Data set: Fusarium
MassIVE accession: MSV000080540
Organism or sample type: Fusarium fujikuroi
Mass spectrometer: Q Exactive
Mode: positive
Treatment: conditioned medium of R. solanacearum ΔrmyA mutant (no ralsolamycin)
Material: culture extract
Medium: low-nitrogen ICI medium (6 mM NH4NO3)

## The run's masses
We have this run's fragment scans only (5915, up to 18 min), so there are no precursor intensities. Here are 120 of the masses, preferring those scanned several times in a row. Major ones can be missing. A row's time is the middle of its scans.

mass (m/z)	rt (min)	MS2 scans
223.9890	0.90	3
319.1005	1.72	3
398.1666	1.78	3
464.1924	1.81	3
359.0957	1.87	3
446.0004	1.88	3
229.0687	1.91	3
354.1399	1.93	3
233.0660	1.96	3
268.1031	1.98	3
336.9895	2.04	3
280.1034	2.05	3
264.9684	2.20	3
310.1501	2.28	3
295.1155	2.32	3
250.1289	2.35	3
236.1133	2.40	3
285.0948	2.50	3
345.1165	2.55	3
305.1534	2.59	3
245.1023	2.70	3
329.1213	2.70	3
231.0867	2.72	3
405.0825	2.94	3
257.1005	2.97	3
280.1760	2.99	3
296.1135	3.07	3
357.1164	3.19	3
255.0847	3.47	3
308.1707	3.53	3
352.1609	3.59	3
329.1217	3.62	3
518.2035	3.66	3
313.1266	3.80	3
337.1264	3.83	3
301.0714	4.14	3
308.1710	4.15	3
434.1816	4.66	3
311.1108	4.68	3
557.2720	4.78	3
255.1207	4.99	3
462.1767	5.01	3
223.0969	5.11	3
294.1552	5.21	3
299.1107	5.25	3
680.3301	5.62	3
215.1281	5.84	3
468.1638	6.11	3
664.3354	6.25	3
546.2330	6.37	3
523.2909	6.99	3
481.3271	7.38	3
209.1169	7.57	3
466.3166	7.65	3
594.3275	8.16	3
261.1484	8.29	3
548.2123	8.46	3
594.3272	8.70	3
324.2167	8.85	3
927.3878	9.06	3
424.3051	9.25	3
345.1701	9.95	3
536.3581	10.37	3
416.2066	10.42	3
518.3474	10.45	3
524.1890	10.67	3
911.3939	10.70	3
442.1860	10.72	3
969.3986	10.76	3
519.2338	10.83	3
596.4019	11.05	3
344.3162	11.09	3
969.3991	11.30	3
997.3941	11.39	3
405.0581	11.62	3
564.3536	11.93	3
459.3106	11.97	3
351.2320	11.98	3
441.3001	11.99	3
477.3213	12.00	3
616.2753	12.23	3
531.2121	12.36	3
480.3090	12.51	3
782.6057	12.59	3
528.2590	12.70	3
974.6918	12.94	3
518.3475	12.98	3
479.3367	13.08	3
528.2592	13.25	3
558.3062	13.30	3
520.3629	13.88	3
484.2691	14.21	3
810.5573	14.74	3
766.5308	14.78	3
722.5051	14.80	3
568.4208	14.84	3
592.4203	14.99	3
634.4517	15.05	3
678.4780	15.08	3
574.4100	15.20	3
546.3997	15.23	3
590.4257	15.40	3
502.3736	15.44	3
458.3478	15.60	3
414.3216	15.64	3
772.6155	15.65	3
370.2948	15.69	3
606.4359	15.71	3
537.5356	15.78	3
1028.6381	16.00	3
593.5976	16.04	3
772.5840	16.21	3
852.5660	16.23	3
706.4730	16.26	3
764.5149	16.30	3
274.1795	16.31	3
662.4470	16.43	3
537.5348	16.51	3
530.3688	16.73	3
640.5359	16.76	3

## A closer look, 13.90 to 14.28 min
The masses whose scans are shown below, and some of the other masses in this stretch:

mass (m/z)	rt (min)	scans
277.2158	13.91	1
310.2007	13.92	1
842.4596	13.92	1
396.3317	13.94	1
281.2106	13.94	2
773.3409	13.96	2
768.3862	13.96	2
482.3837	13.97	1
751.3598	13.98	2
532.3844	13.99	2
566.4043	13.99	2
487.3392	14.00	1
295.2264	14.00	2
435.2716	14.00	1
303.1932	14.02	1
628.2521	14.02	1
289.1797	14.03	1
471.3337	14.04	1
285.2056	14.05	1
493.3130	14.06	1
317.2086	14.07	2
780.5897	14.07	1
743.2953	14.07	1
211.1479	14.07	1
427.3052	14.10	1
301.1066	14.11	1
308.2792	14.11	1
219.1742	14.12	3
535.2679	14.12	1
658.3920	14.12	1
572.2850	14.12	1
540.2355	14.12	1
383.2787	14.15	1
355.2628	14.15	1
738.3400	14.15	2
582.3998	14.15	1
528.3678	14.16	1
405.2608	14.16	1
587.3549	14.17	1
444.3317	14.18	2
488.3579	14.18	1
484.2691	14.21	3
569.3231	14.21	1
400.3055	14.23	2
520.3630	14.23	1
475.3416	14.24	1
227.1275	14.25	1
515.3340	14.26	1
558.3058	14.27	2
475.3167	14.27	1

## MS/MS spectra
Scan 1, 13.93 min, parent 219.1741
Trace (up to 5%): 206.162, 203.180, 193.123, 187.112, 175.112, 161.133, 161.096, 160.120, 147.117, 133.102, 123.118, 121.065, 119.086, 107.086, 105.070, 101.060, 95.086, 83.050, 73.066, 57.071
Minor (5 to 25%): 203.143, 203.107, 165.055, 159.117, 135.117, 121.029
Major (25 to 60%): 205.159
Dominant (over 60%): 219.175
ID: Composition C15H23O+; not identified further.
Structure candidates for C15H24O2 [M+H-H2O]+, most likely first:
  2,6-di-tert-butyl-4-methoxyphenol, COc1cc(C(C)(C)C)c(O)c(C(C)(C)C)c1: 12%
  3,5-Di-tert-butyl-4-hydroxybenzyl alcohol, CC(C)(C)c1cc(CO)cc(C(C)(C)C)c1O: 10%
  not listed: 78%
Peaks:
  57.071 = C4H9+
  73.066 = C4H9O+
  83.050 = C5H7O+
  95.086 = C7H11+
  107.086 = C8H11+
  119.086 = C9H11+
  121.065 = C8H9O+ loss of C7H14
  123.118 = C9H15+ loss of C6H8O
  133.102 = C10H13+ loss of C5H10O
  135.117 = C10H15+ loss of C5H8O
  147.117 = C11H15+ loss of C4H8O
  159.117 = C12H15+ loss of C3H8O
  161.096 = C11H13O+ loss of C4H10
  161.133 = C12H17+ loss of C3H6O
  175.112 = C12H15O+ loss of C3H8
  203.143 = C14H19O+ loss of CH4
  205.159 = C14H21O+ loss of CH2
  219.175 = precursor

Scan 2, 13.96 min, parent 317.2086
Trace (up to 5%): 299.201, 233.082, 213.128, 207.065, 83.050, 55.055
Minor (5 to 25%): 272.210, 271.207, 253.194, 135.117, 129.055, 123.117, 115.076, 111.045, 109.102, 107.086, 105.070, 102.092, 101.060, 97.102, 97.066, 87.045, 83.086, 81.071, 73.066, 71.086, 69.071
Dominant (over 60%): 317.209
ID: Ion formula probably C18H30NaO3+.
Structure candidates for C18H30O3 [M+Na]+, most likely first:
  juvenile hormone I, CCC(=CCCC(C)=CC(=O)OC)CCC1OC1(C)CC: 15%
  not listed: 85%
Peaks:
  69.071 = C5H9+
  71.086 = C5H11+
  73.066 = C4H9O+
  81.071 = C6H9+
  83.050 = C5H7O+
  83.086 = C6H11+
  87.045 = C4H7O2+
  97.066 = C6H9O+
  97.102 = C7H13+
  101.060 = C5H9O2+
  105.070 = C8H9+
  107.086 = C8H11+
  109.102 = C8H13+
  111.045 = C6H7O2+
  115.076 = C6H11O2+
  123.117 = C9H15+
  129.055 = C6H9O3+
  135.117 = C10H15+
  299.201 = C18H28NaO2+ loss of H2O
  317.209 = precursor

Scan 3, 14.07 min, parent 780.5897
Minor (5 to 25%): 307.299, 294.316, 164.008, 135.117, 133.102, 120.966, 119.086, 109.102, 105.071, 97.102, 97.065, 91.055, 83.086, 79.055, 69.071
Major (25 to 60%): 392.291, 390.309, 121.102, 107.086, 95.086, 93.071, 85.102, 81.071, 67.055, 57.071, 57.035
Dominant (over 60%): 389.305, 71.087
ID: Composition C45H83NO7P+; not identified further. Class: Glycerophospholipids.
Peaks:
  57.035 = C3H5O+
  57.071 = C4H9+
  67.055 = C5H7+
  69.071 = C5H9+
  71.087 = C5H11+
  79.055 = C6H7+
  81.071 = C6H9+
  83.086 = C6H11+
  85.102 = C6H13+
  91.055 = C7H7+
  93.071 = C7H9+
  95.086 = C7H11+
  97.065 = C6H9O+
  97.102 = C7H13+
  105.071 = C8H9+
  107.086 = C8H11+
  109.102 = C8H13+
  119.086 = C9H11+
  121.102 = C9H13+
  133.102 = C10H13+
  135.117 = C10H15+
  294.316 = C20H40N+
  307.299 = C21H39O+

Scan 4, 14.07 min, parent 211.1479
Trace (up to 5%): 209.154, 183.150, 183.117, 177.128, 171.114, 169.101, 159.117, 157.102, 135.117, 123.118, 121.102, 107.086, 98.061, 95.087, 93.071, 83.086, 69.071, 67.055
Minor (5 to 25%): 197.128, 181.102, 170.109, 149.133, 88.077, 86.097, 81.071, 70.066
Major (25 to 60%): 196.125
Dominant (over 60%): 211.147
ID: Fragments with one fitting formula: 159.117 C12H15+, 135.117 C10H15+, 121.102 C9H13+, 107.086 C8H11+, 95.087 C7H11+, 93.071 C7H9+, 83.086 C6H11+, 81.071 C6H9+, 69.071 C5H9+.

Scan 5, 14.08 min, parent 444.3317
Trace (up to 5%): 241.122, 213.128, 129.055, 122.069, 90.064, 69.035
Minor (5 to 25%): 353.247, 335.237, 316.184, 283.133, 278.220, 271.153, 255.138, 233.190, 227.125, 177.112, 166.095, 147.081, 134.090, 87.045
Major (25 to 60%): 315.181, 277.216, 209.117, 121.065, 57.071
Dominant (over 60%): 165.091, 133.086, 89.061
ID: Likely CC(C)(C)CC(C)(C)c1ccc(OCCOCCOCCOCCOCCO)cc1 (C24H42O6, [M+NH4]+). Class: Benzene and substituted derivatives.
Structure candidates for C24H42O6 [M+NH4]+, most likely first:
  CC(C)(C)CC(C)(C)c1ccc(OCCOCCOCCOCCOCCO)cc1: 75%
  not listed: 25%
Peaks:
  57.071 = C4H9+ (piece *C(C)(C)C)
  87.045 = C4H7O2+
  121.065 = C8H9O+
  147.081 = C10H11O+
  165.091 = C10H13O2+
  209.117 = C12H17O3+
  233.190 = C16H25O+ (piece *CCOc1ccc(C(C)(C)CC(C)(C)C)cc1)
  315.181 = C16H27O6+ (piece *c1ccc(OCCOCCOCCOCCOCCO)cc1)

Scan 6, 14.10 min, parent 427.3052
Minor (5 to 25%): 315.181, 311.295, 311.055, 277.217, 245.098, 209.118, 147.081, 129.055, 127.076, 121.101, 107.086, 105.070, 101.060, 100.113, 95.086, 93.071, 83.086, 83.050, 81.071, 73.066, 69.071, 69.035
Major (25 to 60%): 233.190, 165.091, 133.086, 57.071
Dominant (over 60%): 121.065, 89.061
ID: Appears at about the same time as scan 5, and together they fit one molecule, C24H42O6, as [M+NH4]+ there and [M+H]+ here. So this ion is probably C24H43O6+.
Structure candidates for C24H42O6 [M+H]+, most likely first:
  CC(C)(C)CC(C)(C)c1ccc(OCCOCCOCCOCCOCCO)cc1: 43%
  not listed: 57%
Peaks:
  57.071 = C4H9+
  69.035 = C4H5O+
  69.071 = C5H9+
  73.066 = C4H9O+
  81.071 = C6H9+
  83.050 = C5H7O+
  83.086 = C6H11+
  93.071 = C7H9+
  95.086 = C7H11+
  101.060 = C5H9O2+
  105.070 = C8H9+
  107.086 = C8H11+
  121.065 = C8H9O+
  121.101 = C9H13+
  127.076 = C7H11O2+
  129.055 = C6H9O3+
  147.081 = C10H11O+
  165.091 = C10H13O2+
  209.118 = C12H17O3+
  233.190 = C16H25O+
  277.217 = C18H29O2+
  311.295 = C20H39O2+
  315.181 = C16H27O6+

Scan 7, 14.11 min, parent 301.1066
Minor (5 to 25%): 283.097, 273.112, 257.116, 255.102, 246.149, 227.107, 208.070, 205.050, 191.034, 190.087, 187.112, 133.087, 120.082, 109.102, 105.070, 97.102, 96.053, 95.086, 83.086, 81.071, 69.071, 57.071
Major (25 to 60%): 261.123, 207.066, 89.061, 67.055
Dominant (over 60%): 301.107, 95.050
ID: Ion C17H17O5+; neutral C17H16O5, RDBE 10; structure open.
Peaks:
  57.071 = C4H9+
  67.055 = C5H7+
  69.071 = C5H9+
  81.071 = C6H9+
  83.086 = C6H11+
  95.050 = C6H7O+
  95.086 = C7H11+
  105.070 = C8H9+
  187.112 = C13H15O+
  191.034 = C10H7O4+
  205.050 = C11H9O4+ loss of C6H8O
  207.066 = C11H11O4+ loss of C6H6O
  227.107 = C15H15O2+ loss of C2H2O3
  255.102 = C16H15O3+ loss of CH2O2
  273.112 = C16H17O4+ loss of CO
  283.097 = C17H15O4+ loss of H2O
  301.107 = precursor

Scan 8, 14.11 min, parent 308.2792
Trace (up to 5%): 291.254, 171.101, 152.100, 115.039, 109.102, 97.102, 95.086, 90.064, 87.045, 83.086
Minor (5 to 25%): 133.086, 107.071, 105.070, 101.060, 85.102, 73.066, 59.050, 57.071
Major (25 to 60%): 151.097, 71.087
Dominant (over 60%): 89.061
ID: C16H38NO4+; most likely C16H34O4 as [M+NH4]+. No structure assigned. Class: Organooxygen compounds.
Structure candidates for C16H34O4 [M+NH4]+, most likely first:
  2-[2-(2-decoxyethoxy)ethoxy]ethanol, CCCCCCCCCCOCCOCCOCCO: 49%
  2-[2-[2-(8-methylnonoxy)ethoxy]ethoxy]ethanol, CC(C)CCCCCCCOCCOCCOCCO: 14%
  2-[2-[2-(3-methylnonoxy)ethoxy]ethoxy]ethanol, CCCCCCC(C)CCOCCOCCOCCO: 6%
  2-[2-[2-(7-methylnonoxy)ethoxy]ethoxy]ethanol, CCC(C)CCCCCCOCCOCCOCCO: 4%
  not listed: 27%
Peaks:
  57.071 = C4H9+
  59.050 = C3H7O+
  71.087 = C5H11+
  73.066 = C4H9O+
  85.102 = C6H13+
  101.060 = C5H9O2+
  105.070 = C8H9+
  107.071 = C4H11O3+
  151.097 = C6H15O4+

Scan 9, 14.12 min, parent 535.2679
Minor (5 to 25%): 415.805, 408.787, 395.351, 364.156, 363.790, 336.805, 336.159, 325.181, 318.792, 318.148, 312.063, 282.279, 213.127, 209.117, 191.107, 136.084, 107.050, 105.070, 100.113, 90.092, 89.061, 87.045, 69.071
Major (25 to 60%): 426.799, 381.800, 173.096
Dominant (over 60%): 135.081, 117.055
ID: Fragments with one fitting formula: 135.081 C9H11O+, 117.055 C5H9O3+, 107.050 C7H7O+, 105.070 C8H9+, 100.113 C6H14N+, 90.092 C4H12NO+, 89.061 C4H9O2+, 87.045 C4H7O2+, 69.071 C5H9+. Often a marker: 89.061 (polyethylene glycol unit); isomers are possible.

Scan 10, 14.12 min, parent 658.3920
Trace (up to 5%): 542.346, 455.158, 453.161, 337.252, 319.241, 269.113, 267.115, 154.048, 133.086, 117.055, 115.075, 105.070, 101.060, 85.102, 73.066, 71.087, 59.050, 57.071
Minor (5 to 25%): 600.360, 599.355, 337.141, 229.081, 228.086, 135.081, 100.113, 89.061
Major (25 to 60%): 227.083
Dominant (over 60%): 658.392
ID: Formula candidates: C30H61NO12P+, score 0.24; C35H57NNaO9+, score 0.12. Fragments with one fitting formula: 135.081 C9H11O+, 117.055 C5H9O3+, 105.070 C8H9+, 101.060 C5H9O2+, 100.113 C6H14N+, 89.061 C4H9O2+.

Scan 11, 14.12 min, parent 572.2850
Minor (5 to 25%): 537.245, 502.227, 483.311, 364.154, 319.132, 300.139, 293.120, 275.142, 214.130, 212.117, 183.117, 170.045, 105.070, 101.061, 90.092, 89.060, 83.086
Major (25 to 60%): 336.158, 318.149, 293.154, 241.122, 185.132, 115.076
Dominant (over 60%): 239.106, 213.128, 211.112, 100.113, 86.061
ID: Ion formula probably C31H42NO9+.
Peaks:
  83.086 = C6H11+
  86.061 = C4H8NO+
  90.092 = C4H12NO+
  100.113 = C6H14N+
  101.061 = C5H9O2+
  105.070 = C8H9+
  115.076 = C6H11O2+
  170.045 = C7H8NO4+
  183.117 = C14H15+
  185.132 = C14H17+
  211.112 = C15H15O+
  213.128 = C15H17O+
  293.120 = C22H15N+•
  293.154 = C20H21O2+
  300.139 = C21H18NO+
  318.149 = C18H22O5+•
  336.158 = C18H24O6+•
  364.154 = C19H24O7+•

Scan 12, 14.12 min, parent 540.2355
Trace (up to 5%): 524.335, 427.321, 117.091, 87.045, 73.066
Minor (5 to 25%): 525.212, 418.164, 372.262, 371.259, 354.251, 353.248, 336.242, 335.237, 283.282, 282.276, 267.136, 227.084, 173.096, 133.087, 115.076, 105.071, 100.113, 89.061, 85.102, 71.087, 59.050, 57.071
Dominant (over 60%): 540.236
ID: Fragments with one fitting formula: 133.087 C6H13O3+, 117.091 C6H13O2+, 115.076 C6H11O2+, 105.071 C8H9+, 100.113 C6H14N+, 89.061 C4H9O2+, 87.045 C4H7O2+, 85.102 C6H13+. Often a marker: 133.087 (polyethylene glycol unit), 89.061 (polyethylene glycol unit); isomers are possible.

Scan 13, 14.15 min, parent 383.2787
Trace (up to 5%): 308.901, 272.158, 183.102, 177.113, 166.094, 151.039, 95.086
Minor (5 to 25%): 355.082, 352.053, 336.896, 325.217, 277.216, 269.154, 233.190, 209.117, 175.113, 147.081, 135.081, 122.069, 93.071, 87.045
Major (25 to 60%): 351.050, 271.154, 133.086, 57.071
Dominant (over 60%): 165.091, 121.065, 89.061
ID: Likely Triton X-45(n=4), CC(C)(C)CC(C)(C)c1ccc(OCCOCCOCCOCCO)cc1 (C22H38O5, [M+H]+). Class: Benzene and substituted derivatives.
Structure candidates for C22H38O5 [M+H]+, most likely first:
  Triton X-45(n=4), CC(C)(C)CC(C)(C)c1ccc(OCCOCCOCCOCCO)cc1: 75%
  not listed: 25%
Peaks:
  57.071 = C4H9+ (piece *C(C)(C)C)
  87.045 = C4H7O2+
  93.071 = C7H9+
  95.086 = C7H11+
  121.065 = C8H9O+
  135.081 = C9H11O+
  147.081 = C10H11O+
  165.091 = C10H13O2+
  175.113 = C12H15O+
  183.102 = C10H15O3+
  209.117 = C12H17O3+
  233.190 = C16H25O+ (piece *CCOc1ccc(C(C)(C)CC(C)(C)C)cc1)
  271.154 = C14H23O5+ (piece *c1ccc(OCCOCCOCCOCCO)cc1)
  277.216 = C18H29O2+ (piece *CCOCCOc1ccc(C(C)(C)CC(C)(C)C)cc1)

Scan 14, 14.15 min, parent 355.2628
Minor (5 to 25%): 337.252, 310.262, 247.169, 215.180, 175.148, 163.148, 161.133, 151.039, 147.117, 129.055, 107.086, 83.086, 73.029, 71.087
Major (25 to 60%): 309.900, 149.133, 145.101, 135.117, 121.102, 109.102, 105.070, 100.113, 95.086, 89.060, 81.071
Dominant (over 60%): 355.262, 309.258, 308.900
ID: Neutral losses: CH2O2 to 309.258. Fragments with one fitting formula: 163.148 C12H19+, 161.133 C12H17+, 149.133 C11H17+, 147.117 C11H15+, 145.101 C11H13+, 135.117 C10H15+, 129.055 C6H9O3+, 121.102 C9H13+, 109.102 C8H13+, 107.086 C8H11+, 105.070 C8H9+, 100.113 C6H14N+, 95.086 C7H11+, 89.060 C4H9O2+, 83.086 C6H11+, 81.071 C6H9+, 73.029 C3H5O2+. Often a marker: 89.060 (polyethylene glycol unit); isomers are possible.

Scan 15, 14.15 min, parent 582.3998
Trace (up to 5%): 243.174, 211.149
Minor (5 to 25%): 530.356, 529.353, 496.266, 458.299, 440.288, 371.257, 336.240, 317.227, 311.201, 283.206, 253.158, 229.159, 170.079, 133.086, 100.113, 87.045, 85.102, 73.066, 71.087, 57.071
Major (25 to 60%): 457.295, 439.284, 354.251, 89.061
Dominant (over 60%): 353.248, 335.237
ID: C32H56NO8+; most likely C32H52O8 as [M+NH4]+. No structure assigned. Some main peaks are unassigned, so the spectrum may be mixed.

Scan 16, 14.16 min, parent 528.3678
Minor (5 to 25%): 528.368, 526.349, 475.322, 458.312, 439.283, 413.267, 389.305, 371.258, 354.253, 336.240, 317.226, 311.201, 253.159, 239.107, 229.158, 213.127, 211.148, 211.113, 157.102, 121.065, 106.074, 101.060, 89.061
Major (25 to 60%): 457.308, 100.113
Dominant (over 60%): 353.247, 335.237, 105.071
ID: Composition C32H50NO5+; not identified further. Class: Steroids and steroid derivatives.
Peaks:
  101.060 = C5H9O2+
  105.071 = C8H9+
  121.065 = C8H9O+
  157.102 = C12H13+
  211.113 = C15H15O+
  211.148 = C16H19+
  213.127 = C15H17O+
  239.107 = C16H15O2+
  253.159 = C18H21O+
  311.201 = C21H27O2+
  335.237 = C24H31O+
  353.247 = C24H33O2+
  475.322 = C32H43O3+ loss of 2 H2O + NH3
  528.368 = precursor

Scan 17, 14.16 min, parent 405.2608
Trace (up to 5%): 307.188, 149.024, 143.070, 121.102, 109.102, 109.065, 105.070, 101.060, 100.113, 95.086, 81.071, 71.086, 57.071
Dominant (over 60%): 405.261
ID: Appears at about the same time as scan 13, and together they fit one molecule, C22H38O5, as [M+H]+ there and [M+Na]+ here. The ion is then C22H38NaO5+.
Peaks:
  57.071 = C4H9+
  71.086 = C5H11+
  81.071 = C6H9+
  95.086 = C7H11+
  101.060 = C5H9O2+
  105.070 = C8H9+
  109.065 = C7H9O+
  109.102 = C8H13+
  121.102 = C9H13+
  143.070 = C7H11O3+
  149.024 = C8H5O3+
  405.261 = precursor

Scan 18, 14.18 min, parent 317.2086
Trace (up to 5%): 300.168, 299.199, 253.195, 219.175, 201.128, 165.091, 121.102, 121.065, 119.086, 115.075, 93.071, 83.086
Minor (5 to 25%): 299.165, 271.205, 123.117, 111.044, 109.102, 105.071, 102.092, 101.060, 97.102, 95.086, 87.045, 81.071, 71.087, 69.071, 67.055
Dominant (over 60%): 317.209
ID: C18H30NaO3+; most likely C18H30O3 as [M+Na]+. No structure assigned.
Peaks:
  67.055 = C5H7+
  69.071 = C5H9+
  71.087 = C5H11+
  81.071 = C6H9+
  83.086 = C6H11+
  87.045 = C4H7O2+
  93.071 = C7H9+
  95.086 = C7H11+
  97.102 = C7H13+
  101.060 = C5H9O2+
  105.071 = C8H9+
  109.102 = C8H13+
  111.044 = C6H7O2+
  115.075 = C6H11O2+
  119.086 = C9H11+
  121.065 = C8H9O+
  121.102 = C9H13+
  123.117 = C9H15+
  165.091 = C10H13O2+
  219.175 = C15H23O+ loss of C3H7NaO2
  271.205 = C17H28NaO+ loss of CH2O2
  299.199 = C18H28NaO2+ loss of H2O
  317.209 = precursor

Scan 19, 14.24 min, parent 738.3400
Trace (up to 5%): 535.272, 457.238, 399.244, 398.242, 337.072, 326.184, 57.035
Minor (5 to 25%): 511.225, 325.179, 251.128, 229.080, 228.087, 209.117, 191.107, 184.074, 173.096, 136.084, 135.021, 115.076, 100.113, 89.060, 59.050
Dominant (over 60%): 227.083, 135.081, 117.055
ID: Fragments with one fitting formula: 135.081 C9H11O+, 117.055 C5H9O3+, 115.076 C6H11O2+, 100.113 C6H14N+, 89.060 C4H9O2+.

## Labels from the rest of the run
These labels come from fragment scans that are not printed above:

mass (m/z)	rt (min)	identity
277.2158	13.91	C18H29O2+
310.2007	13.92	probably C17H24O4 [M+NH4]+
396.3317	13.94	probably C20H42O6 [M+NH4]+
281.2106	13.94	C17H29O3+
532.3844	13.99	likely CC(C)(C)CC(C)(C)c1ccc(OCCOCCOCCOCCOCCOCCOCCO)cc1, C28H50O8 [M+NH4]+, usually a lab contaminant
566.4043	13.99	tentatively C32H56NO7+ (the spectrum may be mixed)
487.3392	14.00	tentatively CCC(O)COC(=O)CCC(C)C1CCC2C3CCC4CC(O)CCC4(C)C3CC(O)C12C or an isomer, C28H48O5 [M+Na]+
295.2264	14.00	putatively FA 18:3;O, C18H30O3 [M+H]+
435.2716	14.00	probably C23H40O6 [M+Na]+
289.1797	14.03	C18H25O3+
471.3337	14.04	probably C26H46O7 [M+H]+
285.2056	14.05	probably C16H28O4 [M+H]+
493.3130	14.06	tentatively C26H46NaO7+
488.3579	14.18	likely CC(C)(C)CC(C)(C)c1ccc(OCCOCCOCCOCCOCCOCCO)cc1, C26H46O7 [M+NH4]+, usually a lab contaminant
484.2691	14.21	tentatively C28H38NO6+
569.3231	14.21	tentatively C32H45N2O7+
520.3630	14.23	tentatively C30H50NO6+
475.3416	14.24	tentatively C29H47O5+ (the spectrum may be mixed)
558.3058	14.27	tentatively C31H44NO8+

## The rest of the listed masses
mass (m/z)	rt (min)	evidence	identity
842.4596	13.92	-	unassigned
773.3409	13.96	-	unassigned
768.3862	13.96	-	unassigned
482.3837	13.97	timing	probably [M+NH4]+ of the molecule that gives 487.3392 (C28H48O5)
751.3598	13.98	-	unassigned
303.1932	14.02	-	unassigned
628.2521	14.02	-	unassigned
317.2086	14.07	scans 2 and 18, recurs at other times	probably C18H30O3 [M+Na]+ (perhaps background, or a peak's tail)
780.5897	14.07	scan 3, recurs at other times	C45H83NO7P+ (perhaps background, or a peak's tail)
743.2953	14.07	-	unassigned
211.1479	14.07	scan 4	unassigned
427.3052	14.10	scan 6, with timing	probably [M+H]+ of the molecule that gives 444.3317 (likely CC(C)(C)CC(C)(C)c1ccc(OCCOCCOCCOCCOCCO)cc1), usually a lab contaminant
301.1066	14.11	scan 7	C17H17O5+
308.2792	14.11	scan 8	probably C16H34O4 [M+NH4]+
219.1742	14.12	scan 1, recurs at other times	C15H23O+ (perhaps background, or a peak's tail)
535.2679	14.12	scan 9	unassigned
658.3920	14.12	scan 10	unassigned
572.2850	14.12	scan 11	tentatively C31H42NO9+
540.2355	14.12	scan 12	unassigned
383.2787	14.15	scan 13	likely Triton X-45(n=4), C22H38O5 [M+H]+, usually a lab contaminant
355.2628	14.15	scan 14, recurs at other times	unassigned (perhaps background, or a peak's tail)
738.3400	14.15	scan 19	unassigned
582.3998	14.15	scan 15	probably C32H52O8 [M+NH4]+ (the spectrum may be mixed)
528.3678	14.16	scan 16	C32H50NO5+
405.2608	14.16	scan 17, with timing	probably [M+Na]+ of the molecule that gives 383.2787 (likely Triton X-45(n=4)), usually a lab contaminant
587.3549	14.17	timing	probably [M+Na]+ of the molecule that gives 582.3998 (C32H52O8)
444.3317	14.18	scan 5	likely CC(C)(C)CC(C)(C)c1ccc(OCCOCCOCCOCCOCCO)cc1, C24H42O6 [M+NH4]+, usually a lab contaminant
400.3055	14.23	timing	probably [M+NH4]+ of the molecule that gives 383.2787 (likely Triton X-45(n=4)), usually a lab contaminant
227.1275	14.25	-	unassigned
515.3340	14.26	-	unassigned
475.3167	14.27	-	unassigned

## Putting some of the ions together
- At 14.00 min, 2 masses probably come from one molecule, tentatively CCC(O)COC(=O)CCC(C)C1CCC2C3CCC4CC(O)CCC4(C)C3CC(O)C12C or an isomer (C28H48O5): 487.3392 [M+Na]+ and 482.3837 [M+NH4]+.
- At 14.15 min, 3 masses probably come from one molecule, likely Triton X-45(n=4) (C22H38O5), usually a lab contaminant: 383.2787 [M+H]+, 405.2608 [M+Na]+ and 400.3055 [M+NH4]+.
- At 14.15 min, 2 masses probably come from one molecule, C32H52O8: 582.3998 [M+NH4]+ and 587.3549 [M+Na]+.
- At 14.18 min, 2 masses probably come from one molecule, likely CC(C)(C)CC(C)(C)c1ccc(OCCOCCOCCOCCOCCO)cc1 (C24H42O6), usually a lab contaminant: 444.3317 [M+NH4]+ and 427.3052 [M+H]+.